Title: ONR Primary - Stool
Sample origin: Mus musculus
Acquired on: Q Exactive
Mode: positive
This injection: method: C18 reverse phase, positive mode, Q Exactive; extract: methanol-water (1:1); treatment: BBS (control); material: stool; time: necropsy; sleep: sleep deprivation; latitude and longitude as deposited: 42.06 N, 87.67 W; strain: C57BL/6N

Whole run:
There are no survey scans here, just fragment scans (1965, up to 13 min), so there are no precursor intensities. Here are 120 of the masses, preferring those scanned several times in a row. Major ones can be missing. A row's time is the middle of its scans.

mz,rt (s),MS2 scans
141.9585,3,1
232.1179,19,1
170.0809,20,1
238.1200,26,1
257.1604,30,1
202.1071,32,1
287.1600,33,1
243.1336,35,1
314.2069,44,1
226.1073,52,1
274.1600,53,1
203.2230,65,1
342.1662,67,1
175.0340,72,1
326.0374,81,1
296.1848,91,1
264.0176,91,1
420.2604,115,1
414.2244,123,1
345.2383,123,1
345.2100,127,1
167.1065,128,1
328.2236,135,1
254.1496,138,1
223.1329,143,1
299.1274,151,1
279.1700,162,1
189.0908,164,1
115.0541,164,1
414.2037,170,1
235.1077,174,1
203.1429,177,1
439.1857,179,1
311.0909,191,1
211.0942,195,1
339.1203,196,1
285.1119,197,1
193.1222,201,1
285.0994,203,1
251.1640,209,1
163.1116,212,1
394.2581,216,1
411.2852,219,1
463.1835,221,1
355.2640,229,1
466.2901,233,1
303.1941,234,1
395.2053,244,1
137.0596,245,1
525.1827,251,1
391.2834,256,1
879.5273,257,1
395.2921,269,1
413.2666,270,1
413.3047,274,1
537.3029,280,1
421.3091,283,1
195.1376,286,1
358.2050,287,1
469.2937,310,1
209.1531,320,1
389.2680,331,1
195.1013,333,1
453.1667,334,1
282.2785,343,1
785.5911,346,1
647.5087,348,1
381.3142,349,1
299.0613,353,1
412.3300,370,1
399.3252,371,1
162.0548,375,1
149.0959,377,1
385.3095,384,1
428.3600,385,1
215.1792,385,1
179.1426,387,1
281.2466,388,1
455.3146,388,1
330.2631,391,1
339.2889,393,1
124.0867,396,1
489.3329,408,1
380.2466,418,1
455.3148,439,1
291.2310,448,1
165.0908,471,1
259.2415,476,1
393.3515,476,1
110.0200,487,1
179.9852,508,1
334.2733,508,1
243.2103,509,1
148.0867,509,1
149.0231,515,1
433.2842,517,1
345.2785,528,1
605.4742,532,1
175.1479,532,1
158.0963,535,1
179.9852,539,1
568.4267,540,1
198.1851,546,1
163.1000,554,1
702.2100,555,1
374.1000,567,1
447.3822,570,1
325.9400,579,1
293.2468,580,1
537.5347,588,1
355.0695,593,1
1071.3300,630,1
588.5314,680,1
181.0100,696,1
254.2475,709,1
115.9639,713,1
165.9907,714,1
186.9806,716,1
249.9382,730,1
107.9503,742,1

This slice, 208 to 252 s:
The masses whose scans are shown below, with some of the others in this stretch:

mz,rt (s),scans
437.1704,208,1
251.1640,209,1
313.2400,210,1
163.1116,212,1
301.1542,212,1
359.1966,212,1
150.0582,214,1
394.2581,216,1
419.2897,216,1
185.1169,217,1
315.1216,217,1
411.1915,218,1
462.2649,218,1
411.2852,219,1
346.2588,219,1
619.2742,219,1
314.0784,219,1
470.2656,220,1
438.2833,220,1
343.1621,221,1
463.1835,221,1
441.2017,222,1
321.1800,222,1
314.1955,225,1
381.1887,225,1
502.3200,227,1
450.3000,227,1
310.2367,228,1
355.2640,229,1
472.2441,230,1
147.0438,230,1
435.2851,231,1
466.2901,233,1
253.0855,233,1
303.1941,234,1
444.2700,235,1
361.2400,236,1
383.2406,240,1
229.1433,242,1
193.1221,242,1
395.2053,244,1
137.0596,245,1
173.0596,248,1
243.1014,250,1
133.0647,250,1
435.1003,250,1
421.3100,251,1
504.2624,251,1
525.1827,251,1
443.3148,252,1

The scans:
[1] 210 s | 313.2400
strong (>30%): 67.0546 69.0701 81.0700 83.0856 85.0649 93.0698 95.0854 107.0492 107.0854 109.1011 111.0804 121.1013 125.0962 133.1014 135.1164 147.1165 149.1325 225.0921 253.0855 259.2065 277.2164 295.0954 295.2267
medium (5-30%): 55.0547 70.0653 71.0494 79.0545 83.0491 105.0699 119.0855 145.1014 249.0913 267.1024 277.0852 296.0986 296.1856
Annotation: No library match. No formula scored well. By mass alone: 149.1325 C11H17+, 135.1164 C10H15+, 121.1013 C9H13+, 111.0804 C7H11O+, 109.1011 C8H13+, 107.0854 C8H11+, 107.0492 C7H7O+, 105.0699 C8H9+, 95.0854 C7H11+, 93.0698 C7H9+, 85.0649 C5H9O+, 83.0856 C6H11+, 83.0491 C5H7O+, 81.0700 C6H9+, 79.0545 C6H7+, 71.0494 C4H7O+, 70.0653 C4H8N+, 69.0701 C5H9+, 67.0546 C5H7+, 55.0547 C4H7+.

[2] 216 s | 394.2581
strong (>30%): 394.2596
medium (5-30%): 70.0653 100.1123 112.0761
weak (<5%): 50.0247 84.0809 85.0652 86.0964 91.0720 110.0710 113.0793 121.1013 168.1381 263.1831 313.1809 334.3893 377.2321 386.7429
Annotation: Best ion formula, uncertain: C22H36NO5+.
Assigned peaks:
- 394.2596: C22H36NO5+ precursor
- 377.2321: C22H33O5+ loss of NH3
- 313.1809: C20H25O3+
- 168.1381: C10H18NO+
- 121.1013: C9H13+
- 112.0761: C6H10NO+
- 100.1123: C6H14N+
- 86.0964: C5H12N+
- 85.0652: C5H9O+
- 84.0809: C5H10N+
- 70.0653: C4H8N+

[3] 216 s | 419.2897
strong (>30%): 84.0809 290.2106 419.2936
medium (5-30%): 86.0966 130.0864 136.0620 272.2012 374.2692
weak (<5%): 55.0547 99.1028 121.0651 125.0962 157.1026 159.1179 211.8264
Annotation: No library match. Ranked ion formulas (unconfirmed): C24H39N2O4+, score 0.87. Top candidate: [M+H]+ of C24H38N2O4. Under C24H39N2O4+: fragments: 374.2692 C23H36NO3+, 290.2106 C18H28NO2+, 272.2012 C18H26NO+, 130.0864 C6H12NO2+, 125.0962 C8H13O+, 121.0651 C8H9O+, 86.0966 C5H12N+, 84.0809 C5H10N+, 55.0547 C4H7+. Neutral losses: CH3NO to 374.2692.

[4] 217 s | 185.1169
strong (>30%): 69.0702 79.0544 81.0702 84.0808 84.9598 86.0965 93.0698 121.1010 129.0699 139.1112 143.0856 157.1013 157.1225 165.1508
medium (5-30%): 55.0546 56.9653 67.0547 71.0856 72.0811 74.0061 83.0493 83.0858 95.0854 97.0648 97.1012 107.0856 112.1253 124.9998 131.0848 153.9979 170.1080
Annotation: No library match. No formula scored well. Neutral losses: CO to 157.1225, CH2O2 to 139.1112, 3 H2O to 131.0848, CH2O2 + H2O to 121.1010. By mass alone: 157.1225 C9H17O2+, 121.1010 C9H13+, 107.0856 C8H11+, 97.1012 C7H13+, 97.0648 C6H9O+, 95.0854 C7H11+, 93.0698 C7H9+, 83.0858 C6H11+, 83.0493 C5H7O+, 81.0702 C6H9+, 79.0544 C6H7+, 71.0856 C5H11+, 69.0702 C5H9+, 67.0547 C5H7+, 55.0546 C4H7+.

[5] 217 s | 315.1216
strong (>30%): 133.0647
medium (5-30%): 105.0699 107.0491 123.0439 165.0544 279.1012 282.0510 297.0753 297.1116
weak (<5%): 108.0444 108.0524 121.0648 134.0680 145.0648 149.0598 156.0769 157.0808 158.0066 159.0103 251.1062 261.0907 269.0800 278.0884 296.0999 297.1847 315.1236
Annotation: Likely formula C18H18O5 ([M+H]+, ion C18H19O5+).
Possible structures for C18H18O5 [M+H]+ (probability):
- 26% 5-Hydroxyenterolactone, O=C1OCC(Cc2cccc(O)c2)C1Cc1cc(O)cc(O)c1
- 10% 4'-Hydroxyenterolactone, O=C1OCC(Cc2ccc(O)c(O)c2)C1Cc1cccc(O)c1
- 8% 4-Hydroxyenterolactone, O=C1OCC(Cc2cccc(O)c2)C1Cc1ccc(O)c(O)c1
- 4% 6'-Hydroxyenterolactone, O=C1OCC(Cc2cc(O)ccc2O)C1Cc1cccc(O)c1
- 4% 6-Hydroxyenterolactone, O=C1OCC(Cc2cccc(O)c2)C1Cc1cc(O)ccc1O
- 48% not listed
Assigned peaks:
- 315.1236: C18H19O5+ precursor
- 297.1116: C18H17O4+ loss of H2O
- 279.1012: C18H15O3+ loss of 2 H2O
- 165.0544: C9H9O3+ loss of C9H10O2
- 149.0598: C9H9O2+ loss of C9H10O3
- 145.0648: C10H9O+ loss of C8H10O4
- 133.0647: C9H9O+ loss of C9H10O4
- 123.0439: C7H7O2+ loss of C11H12O3
- 107.0491: C7H7O+
- 105.0699: C8H9+

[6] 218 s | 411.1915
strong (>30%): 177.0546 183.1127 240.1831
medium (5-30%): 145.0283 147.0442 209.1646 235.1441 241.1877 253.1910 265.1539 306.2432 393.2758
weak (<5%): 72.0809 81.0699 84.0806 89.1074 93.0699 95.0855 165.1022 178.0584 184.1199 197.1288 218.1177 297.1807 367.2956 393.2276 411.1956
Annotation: Likely formula C23H26N2O5 ([M+H]+, ion C23H27N2O5+).
Possible structures for C23H26N2O5 [M+H]+ (probability):
- 44% COc1cc(C=CC(=O)NCCCCNC(=O)C=Cc2ccc(O)cc2)ccc1O
- 4% Coumaroyl feruloylputrescine, COc1cc(C=CC(=O)N(CCCCN)C(=O)C=Cc2ccc(O)cc2)ccc1O
- 52% not listed
Assigned peaks:
- 411.1956: C23H27N2O5+ precursor
- 265.1539: C14H21N2O3+ loss of C9H6O2
- 235.1441: C13H19N2O2+ loss of C10H8O3
- 218.1177: C13H16NO2+ loss of C10H11NO3
- 209.1646: C12H21N2O+
- 183.1127: C9H15N2O2+
- 177.0546: C10H9O3+
- 147.0442: C9H7O2+
- 145.0283: C9H5O2+
- 89.1074: C4H13N2+
- 72.0809: C4H10N+

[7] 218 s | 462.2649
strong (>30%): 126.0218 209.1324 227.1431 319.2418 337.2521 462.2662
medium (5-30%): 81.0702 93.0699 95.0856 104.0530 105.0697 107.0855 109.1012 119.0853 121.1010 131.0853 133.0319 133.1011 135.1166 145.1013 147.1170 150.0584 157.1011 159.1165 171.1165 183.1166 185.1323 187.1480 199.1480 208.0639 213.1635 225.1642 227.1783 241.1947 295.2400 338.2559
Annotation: Best ion formula, uncertain: C26H40NO4S+.
Assigned peaks:
- 462.2662: C26H40NO4S+ precursor
- 337.2521: C24H33O+ loss of C2H7NO3S
- 319.2418: C24H31+
- 241.1947: C18H25+
- 227.1783: C17H23+
- 227.1431: C16H19O+
- 225.1642: C17H21+
- 213.1635: C16H21+
- 209.1324: C16H17+
- 208.0639: C7H14NO4S+
- 199.1480: C15H19+
- 187.1480: C14H19+
- 185.1323: C14H17+
- 183.1166: C14H15+
- 171.1165: C13H15+
- 159.1165: C12H15+
- 157.1011: C12H13+
- 150.0584: C5H12NO2S+
- 147.1170: C11H15+
- 145.1013: C11H13+
- 135.1166: C10H15+
- 133.1011: C10H13+
- 133.0319: C5H9O2S+
- 131.0853: C10H11+
- 126.0218: C2H8NO3S+
- 121.1010: C9H13+
- 119.0853: C9H11+
- 109.1012: C8H13+
- 107.0855: C8H11+
- 105.0697: C8H9+
- 104.0530: C4H10NS+
- 95.0856: C7H11+
- 93.0699: C7H9+
- 81.0702: C6H9+

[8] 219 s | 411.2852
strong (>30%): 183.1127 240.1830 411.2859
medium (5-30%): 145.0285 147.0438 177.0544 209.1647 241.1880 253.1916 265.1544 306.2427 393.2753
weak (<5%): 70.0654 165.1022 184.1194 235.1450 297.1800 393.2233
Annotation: Best ion formula, uncertain: C22H39N2O5+. A better scan would help confirm this.
Assigned peaks:
- 411.2859: C22H39N2O5+ precursor
- 393.2753: C22H37N2O4+ loss of H2O
- 306.2427: C19H32NO2+ loss of C3H7NO3
- 297.1800: C15H25N2O4+ loss of C7H14O
- 265.1544: C14H21N2O3+ loss of C8H18O2
- 253.1916: C14H25N2O2+ loss of C8H14O3
- 235.1450: C13H19N2O2+ loss of C9H20O3
- 209.1647: C12H21N2O+
- 183.1127: C9H15N2O2+
- 177.0544: C10H9O3+
- 165.1022: C9H13N2O+
- 147.0438: C9H7O2+
- 145.0285: C9H5O2+

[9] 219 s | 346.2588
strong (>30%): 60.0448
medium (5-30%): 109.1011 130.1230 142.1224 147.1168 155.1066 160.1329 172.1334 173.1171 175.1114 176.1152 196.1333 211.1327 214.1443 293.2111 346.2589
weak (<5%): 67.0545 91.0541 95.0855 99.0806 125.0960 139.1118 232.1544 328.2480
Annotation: Best ion formula, uncertain: C18H36NO5+. A better scan would help confirm this.
Assigned peaks:
- 346.2589: C18H36NO5+ precursor
- 328.2480: C18H34NO4+ loss of H2O
- 293.2111: C18H29O3+ loss of 2 H2O + NH3
- 214.1443: C11H20NO3+ loss of C7H16O2
- 175.1114: C12H15O+
- 173.1171: C9H17O3+ loss of C9H19NO2
- 172.1334: C9H18NO2+ loss of C9H18O3
- 160.1329: C8H18NO2+ loss of C10H18O3
- 155.1066: C9H15O2+ loss of C9H21NO3
- 147.1168: C11H15+
- 142.1224: C8H16NO+
- 139.1118: C9H15O+
- 130.1230: C7H16NO+
- 109.1011: C8H13+
- 60.0448: C2H6NO+

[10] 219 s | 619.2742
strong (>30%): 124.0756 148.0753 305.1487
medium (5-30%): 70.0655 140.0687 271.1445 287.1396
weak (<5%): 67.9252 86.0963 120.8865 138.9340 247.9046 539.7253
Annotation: Likely formula C33H38N4O8 ([M+H]+, ion C33H39N4O8+). Class: Tetrapyrroles and derivatives. A better scan would help confirm this.
Possible structures for C33H38N4O8 [M+H]+ (probability):
- 14% C=CC1=C(C)C(Cc2[nH]c(C3c4[nH]c(CC5NC(=O)C(C)=C5CCO)c(C)c4C(=O)C3C(=O)O)c(CCC(=O)O)c2C)NC1=O (in silico)
- 86% not listed
Assigned peaks:
- 305.1487: C16H21N2O4+
- 287.1396: C16H19N2O3+
- 271.1445: C16H19N2O2+
- 148.0753: C9H10NO+
- 124.0756: C7H10NO+
- 70.0655: C4H8N+

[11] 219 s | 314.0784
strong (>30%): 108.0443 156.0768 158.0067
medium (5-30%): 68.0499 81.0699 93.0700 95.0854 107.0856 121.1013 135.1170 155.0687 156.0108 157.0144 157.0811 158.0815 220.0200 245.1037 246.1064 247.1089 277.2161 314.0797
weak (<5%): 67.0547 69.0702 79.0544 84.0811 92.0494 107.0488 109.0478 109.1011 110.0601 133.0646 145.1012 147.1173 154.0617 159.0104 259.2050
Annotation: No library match. No formula scored well. By mass alone: 158.0815 C7H12NO3+, 156.0768 C6H10N3O2+, 135.1170 C10H15+, 121.1013 C9H13+, 108.0443 C6H6NO+, 107.0856 C8H11+, 95.0854 C7H11+, 93.0700 C7H9+, 81.0699 C6H9+, 68.0499 C4H6N+.

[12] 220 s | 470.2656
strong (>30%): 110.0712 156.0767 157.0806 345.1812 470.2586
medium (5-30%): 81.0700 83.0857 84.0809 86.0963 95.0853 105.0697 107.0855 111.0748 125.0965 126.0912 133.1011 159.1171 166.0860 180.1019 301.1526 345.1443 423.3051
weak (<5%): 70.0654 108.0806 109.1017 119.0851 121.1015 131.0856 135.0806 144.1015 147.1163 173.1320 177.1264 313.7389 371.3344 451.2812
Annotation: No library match. No formula scored well. By mass alone: 159.1171 C12H15+, 156.0767 C6H10N3O2+, 133.1011 C10H13+, 126.0912 C7H12NO+, 125.0965 C8H13O+, 110.0712 C5H8N3+, 107.0855 C8H11+, 105.0697 C8H9+, 95.0853 C7H11+, 86.0963 C5H12N+, 84.0809 C5H10N+, 83.0857 C6H11+, 81.0700 C6H9+.

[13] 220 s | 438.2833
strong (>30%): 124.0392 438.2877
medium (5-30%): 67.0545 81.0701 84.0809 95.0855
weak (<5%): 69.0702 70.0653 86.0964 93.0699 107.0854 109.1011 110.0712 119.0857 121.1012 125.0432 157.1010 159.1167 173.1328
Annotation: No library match. Ranked ion formulas (unconfirmed): C24H40NO6+, score 0.61. Under C24H40NO6+: fragments: 121.1012 C9H13+, 95.0855 C7H11+, 81.0701 C6H9+, 67.0545 C5H7+.

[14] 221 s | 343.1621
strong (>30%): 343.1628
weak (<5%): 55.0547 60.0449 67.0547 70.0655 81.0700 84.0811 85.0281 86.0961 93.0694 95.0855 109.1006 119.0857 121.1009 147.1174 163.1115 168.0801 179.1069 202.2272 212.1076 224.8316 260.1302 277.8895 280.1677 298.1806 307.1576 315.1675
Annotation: Best ion formula, uncertain: C17H24N2NaO4+. A better scan would help confirm this.
Assigned peaks:
- 343.1628: C17H24N2NaO4+ precursor
- 315.1675: C16H24N2NaO3+ loss of CO
- 212.1076: C14H14NO+
- 179.1069: C11H15O2+ loss of C6H9N2NaO2
- 168.0801: C12H10N+
- 163.1115: C11H15O+ loss of C6H9N2NaO3
- 147.1174: C11H15+ loss of C6H9N2NaO4
- 121.1009: C9H13+
- 119.0857: C9H11+
- 109.1006: C8H13+
- 95.0855: C7H11+
- 93.0694: C7H9+
- 86.0961: C5H12N+
- 85.0281: C4H5O2+
- 84.0811: C5H10N+
- 81.0700: C6H9+
- 70.0655: C4H8N+
- 67.0547: C5H7+
- 60.0449: C2H6NO+
- 55.0547: C4H7+

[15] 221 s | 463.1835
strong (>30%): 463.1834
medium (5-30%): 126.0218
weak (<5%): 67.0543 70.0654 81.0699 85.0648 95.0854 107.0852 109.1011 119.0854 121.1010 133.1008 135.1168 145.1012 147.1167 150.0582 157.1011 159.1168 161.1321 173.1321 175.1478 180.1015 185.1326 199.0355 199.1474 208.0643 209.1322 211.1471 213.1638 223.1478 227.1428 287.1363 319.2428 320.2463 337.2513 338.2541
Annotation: Likely Diferuloyl putrescine, COc1cc(C=CC(=O)NCCCCNC(=O)C=Cc2ccc(O)c(OC)c2)ccc1O (C24H28N2O6, [M+Na]+). Another ion of the same compound would help confirm this.
Assigned peaks:
- 463.1834: C24H28N2NaO6+ precursor
- 287.1363: C14H20N2NaO3+ loss of C10H8O3
- 227.1428: C16H19O+
- 223.1478: C17H19+
- 213.1638: C16H21+
- 211.1471: C16H19+
- 209.1322: C16H17+
- 199.1474: C15H19+
- 185.1326: C14H17+
- 180.1015: C10H14NO2+
- 175.1478: C13H19+
- 173.1321: C13H17+
- 161.1321: C12H17+
- 159.1168: C12H15+
- 157.1011: C12H13+
- 147.1167: C11H15+
- 145.1012: C11H13+
- 135.1168: C10H15+
- 133.1008: C10H13+
- 121.1010: C9H13+
- 119.0854: C9H11+
- 109.1011: C8H13+
- 107.0852: C8H11+
- 95.0854: C7H11+
- 85.0648: C5H9O+
- 81.0699: C6H9+
- 70.0654: C4H8N+
- 67.0543: C5H7+

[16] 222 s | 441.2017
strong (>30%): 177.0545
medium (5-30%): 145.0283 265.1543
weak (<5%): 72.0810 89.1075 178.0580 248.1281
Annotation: Elutes with scan 15, and together they fit one molecule, C24H28N2O6, as [M+Na]+ there and [M+H]+ here. [M+H]+ of Diferuloyl putrescine (C24H28N2O6); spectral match. COc1cc(C=CC(=O)NCCCCNC(=O)C=Cc2ccc(O)c(OC)c2)ccc1O.
Assigned peaks:
- 265.1543: C14H21N2O3+ from *NCCCCNC(=O)C=Cc1ccc(O)c(OC)c1
- 248.1281: C14H18NO3+ from *CCCCNC(=O)C=Cc1ccc(O)c(OC)c1
- 177.0545: C10H9O3+ feruloyl acylium
- 145.0283: C9H5O2+

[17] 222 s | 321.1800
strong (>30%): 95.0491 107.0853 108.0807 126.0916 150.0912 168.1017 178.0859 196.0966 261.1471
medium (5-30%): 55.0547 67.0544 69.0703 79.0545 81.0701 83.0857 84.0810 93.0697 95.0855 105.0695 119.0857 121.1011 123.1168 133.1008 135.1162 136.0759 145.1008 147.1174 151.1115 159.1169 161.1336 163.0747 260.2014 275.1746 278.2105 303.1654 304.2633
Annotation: Likely formula C17H24N2O4 ([M+H]+, ion C17H25N2O4+). A better scan would help confirm this.
Assigned peaks:
- 275.1746: C16H23N2O2+ loss of CH2O2
- 261.1471: C16H21O3+ loss of CH4N2O
- 196.0966: C10H14NO3+ loss of C7H11NO
- 178.0859: C10H12NO2+ loss of C7H13NO2
- 168.1017: C9H14NO2+ loss of C8H11NO2
- 163.0747: C10H11O2+ loss of C7H14N2O2
- 159.1169: C12H15+ loss of C5H10N2O4
- 151.1115: C10H15O+ loss of C7H10N2O3
- 150.0912: C9H12NO+ loss of C8H13NO3
- 147.1174: C11H15+ loss of C6H10N2O4
- 145.1008: C11H13+ loss of C6H12N2O4
- 136.0759: C8H10NO+ loss of C9H15NO3
- 135.1162: C10H15+ loss of C7H10N2O4
- 133.1008: C10H13+ loss of C7H12N2O4
- 126.0916: C7H12NO+ loss of C10H13NO3
- 123.1168: C9H15+ loss of C8H10N2O4
- 121.1011: C9H13+
- 119.0857: C9H11+
- 108.0807: C7H10N+
- 107.0853: C8H11+
- 105.0695: C8H9+
- 95.0855: C7H11+
- 95.0491: C6H7O+
- 93.0697: C7H9+
- 84.0810: C5H10N+
- 83.0857: C6H11+
- 81.0701: C6H9+
- 79.0545: C6H7+
- 69.0703: C5H9+
- 67.0544: C5H7+
- 55.0547: C4H7+

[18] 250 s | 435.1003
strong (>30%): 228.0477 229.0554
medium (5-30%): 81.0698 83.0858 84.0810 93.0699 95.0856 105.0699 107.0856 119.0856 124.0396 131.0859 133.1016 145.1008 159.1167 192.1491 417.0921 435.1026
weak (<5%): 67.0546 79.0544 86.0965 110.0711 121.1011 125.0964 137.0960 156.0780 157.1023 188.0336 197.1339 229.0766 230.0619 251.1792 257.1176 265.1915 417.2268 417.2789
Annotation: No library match. Ranked ion formulas (unconfirmed): C23H19N2O5S+, score 0.53. Top candidate: [M+H]+ of C23H18N2O5S. Under C23H19N2O5S+: peaks explained: 228.0477 C13H10NOS+, 188.0336 C10H6NO3+, 145.1008 C11H13+, 131.0859 C10H11+, 124.0396 C6H6NO2+, 119.0856 C9H11+, 107.0856 C8H11+, 105.0699 C8H9+, 95.0856 C7H11+, 93.0699 C7H9+, 84.0810 C5H10N+, 81.0698 C6H9+, 67.0546 C5H7+.

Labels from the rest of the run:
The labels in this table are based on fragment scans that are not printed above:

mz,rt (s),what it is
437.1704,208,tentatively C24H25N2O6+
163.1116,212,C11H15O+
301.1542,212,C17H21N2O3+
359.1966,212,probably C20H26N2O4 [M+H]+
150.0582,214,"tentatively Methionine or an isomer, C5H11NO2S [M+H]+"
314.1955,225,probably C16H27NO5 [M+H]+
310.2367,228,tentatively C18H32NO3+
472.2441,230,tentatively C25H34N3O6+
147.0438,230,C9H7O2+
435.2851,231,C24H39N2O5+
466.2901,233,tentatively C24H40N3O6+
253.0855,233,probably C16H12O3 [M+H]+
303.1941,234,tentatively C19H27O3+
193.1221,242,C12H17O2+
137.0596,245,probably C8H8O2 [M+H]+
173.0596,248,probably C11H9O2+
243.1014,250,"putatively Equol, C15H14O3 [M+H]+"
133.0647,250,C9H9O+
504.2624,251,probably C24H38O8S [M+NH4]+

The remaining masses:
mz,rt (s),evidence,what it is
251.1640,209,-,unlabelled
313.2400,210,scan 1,unlabelled
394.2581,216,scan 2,tentatively C22H36NO5+
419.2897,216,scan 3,unlabelled
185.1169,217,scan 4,unlabelled
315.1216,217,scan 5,probably C18H18O5 [M+H]+
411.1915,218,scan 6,probably C23H26N2O5 [M+H]+
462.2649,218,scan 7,tentatively C26H40NO4S+
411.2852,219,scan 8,tentatively C22H39N2O5+
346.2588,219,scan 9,tentatively C18H36NO5+
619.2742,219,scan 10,probably C33H38N4O8 [M+H]+
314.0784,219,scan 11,unlabelled
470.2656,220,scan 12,unlabelled
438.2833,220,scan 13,unlabelled
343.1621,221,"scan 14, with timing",probably [M+Na]+ of the molecule that gives 321.1800 (C17H24N2O4)
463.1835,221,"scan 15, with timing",probably [M+Na]+ of the molecule that gives 441.2017 (putatively Diferuloyl putrescine)
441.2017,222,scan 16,"putatively Diferuloyl putrescine, C24H28N2O6 [M+H]+"
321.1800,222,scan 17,probably C17H24N2O4 [M+H]+
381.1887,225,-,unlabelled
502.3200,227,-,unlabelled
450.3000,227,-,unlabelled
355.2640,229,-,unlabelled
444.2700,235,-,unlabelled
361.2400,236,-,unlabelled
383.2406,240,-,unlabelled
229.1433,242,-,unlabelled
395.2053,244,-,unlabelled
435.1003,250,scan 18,unlabelled
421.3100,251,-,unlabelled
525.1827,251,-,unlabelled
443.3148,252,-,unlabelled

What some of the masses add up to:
- At 222 s, 2 masses probably come from one molecule, putatively Diferuloyl putrescine (C24H28N2O6): 441.2017 [M+H]+ and 463.1835 [M+Na]+.
- At 222 s, 2 masses probably come from one molecule, C17H24N2O4: 321.1800 [M+H]+ and 343.1621 [M+Na]+.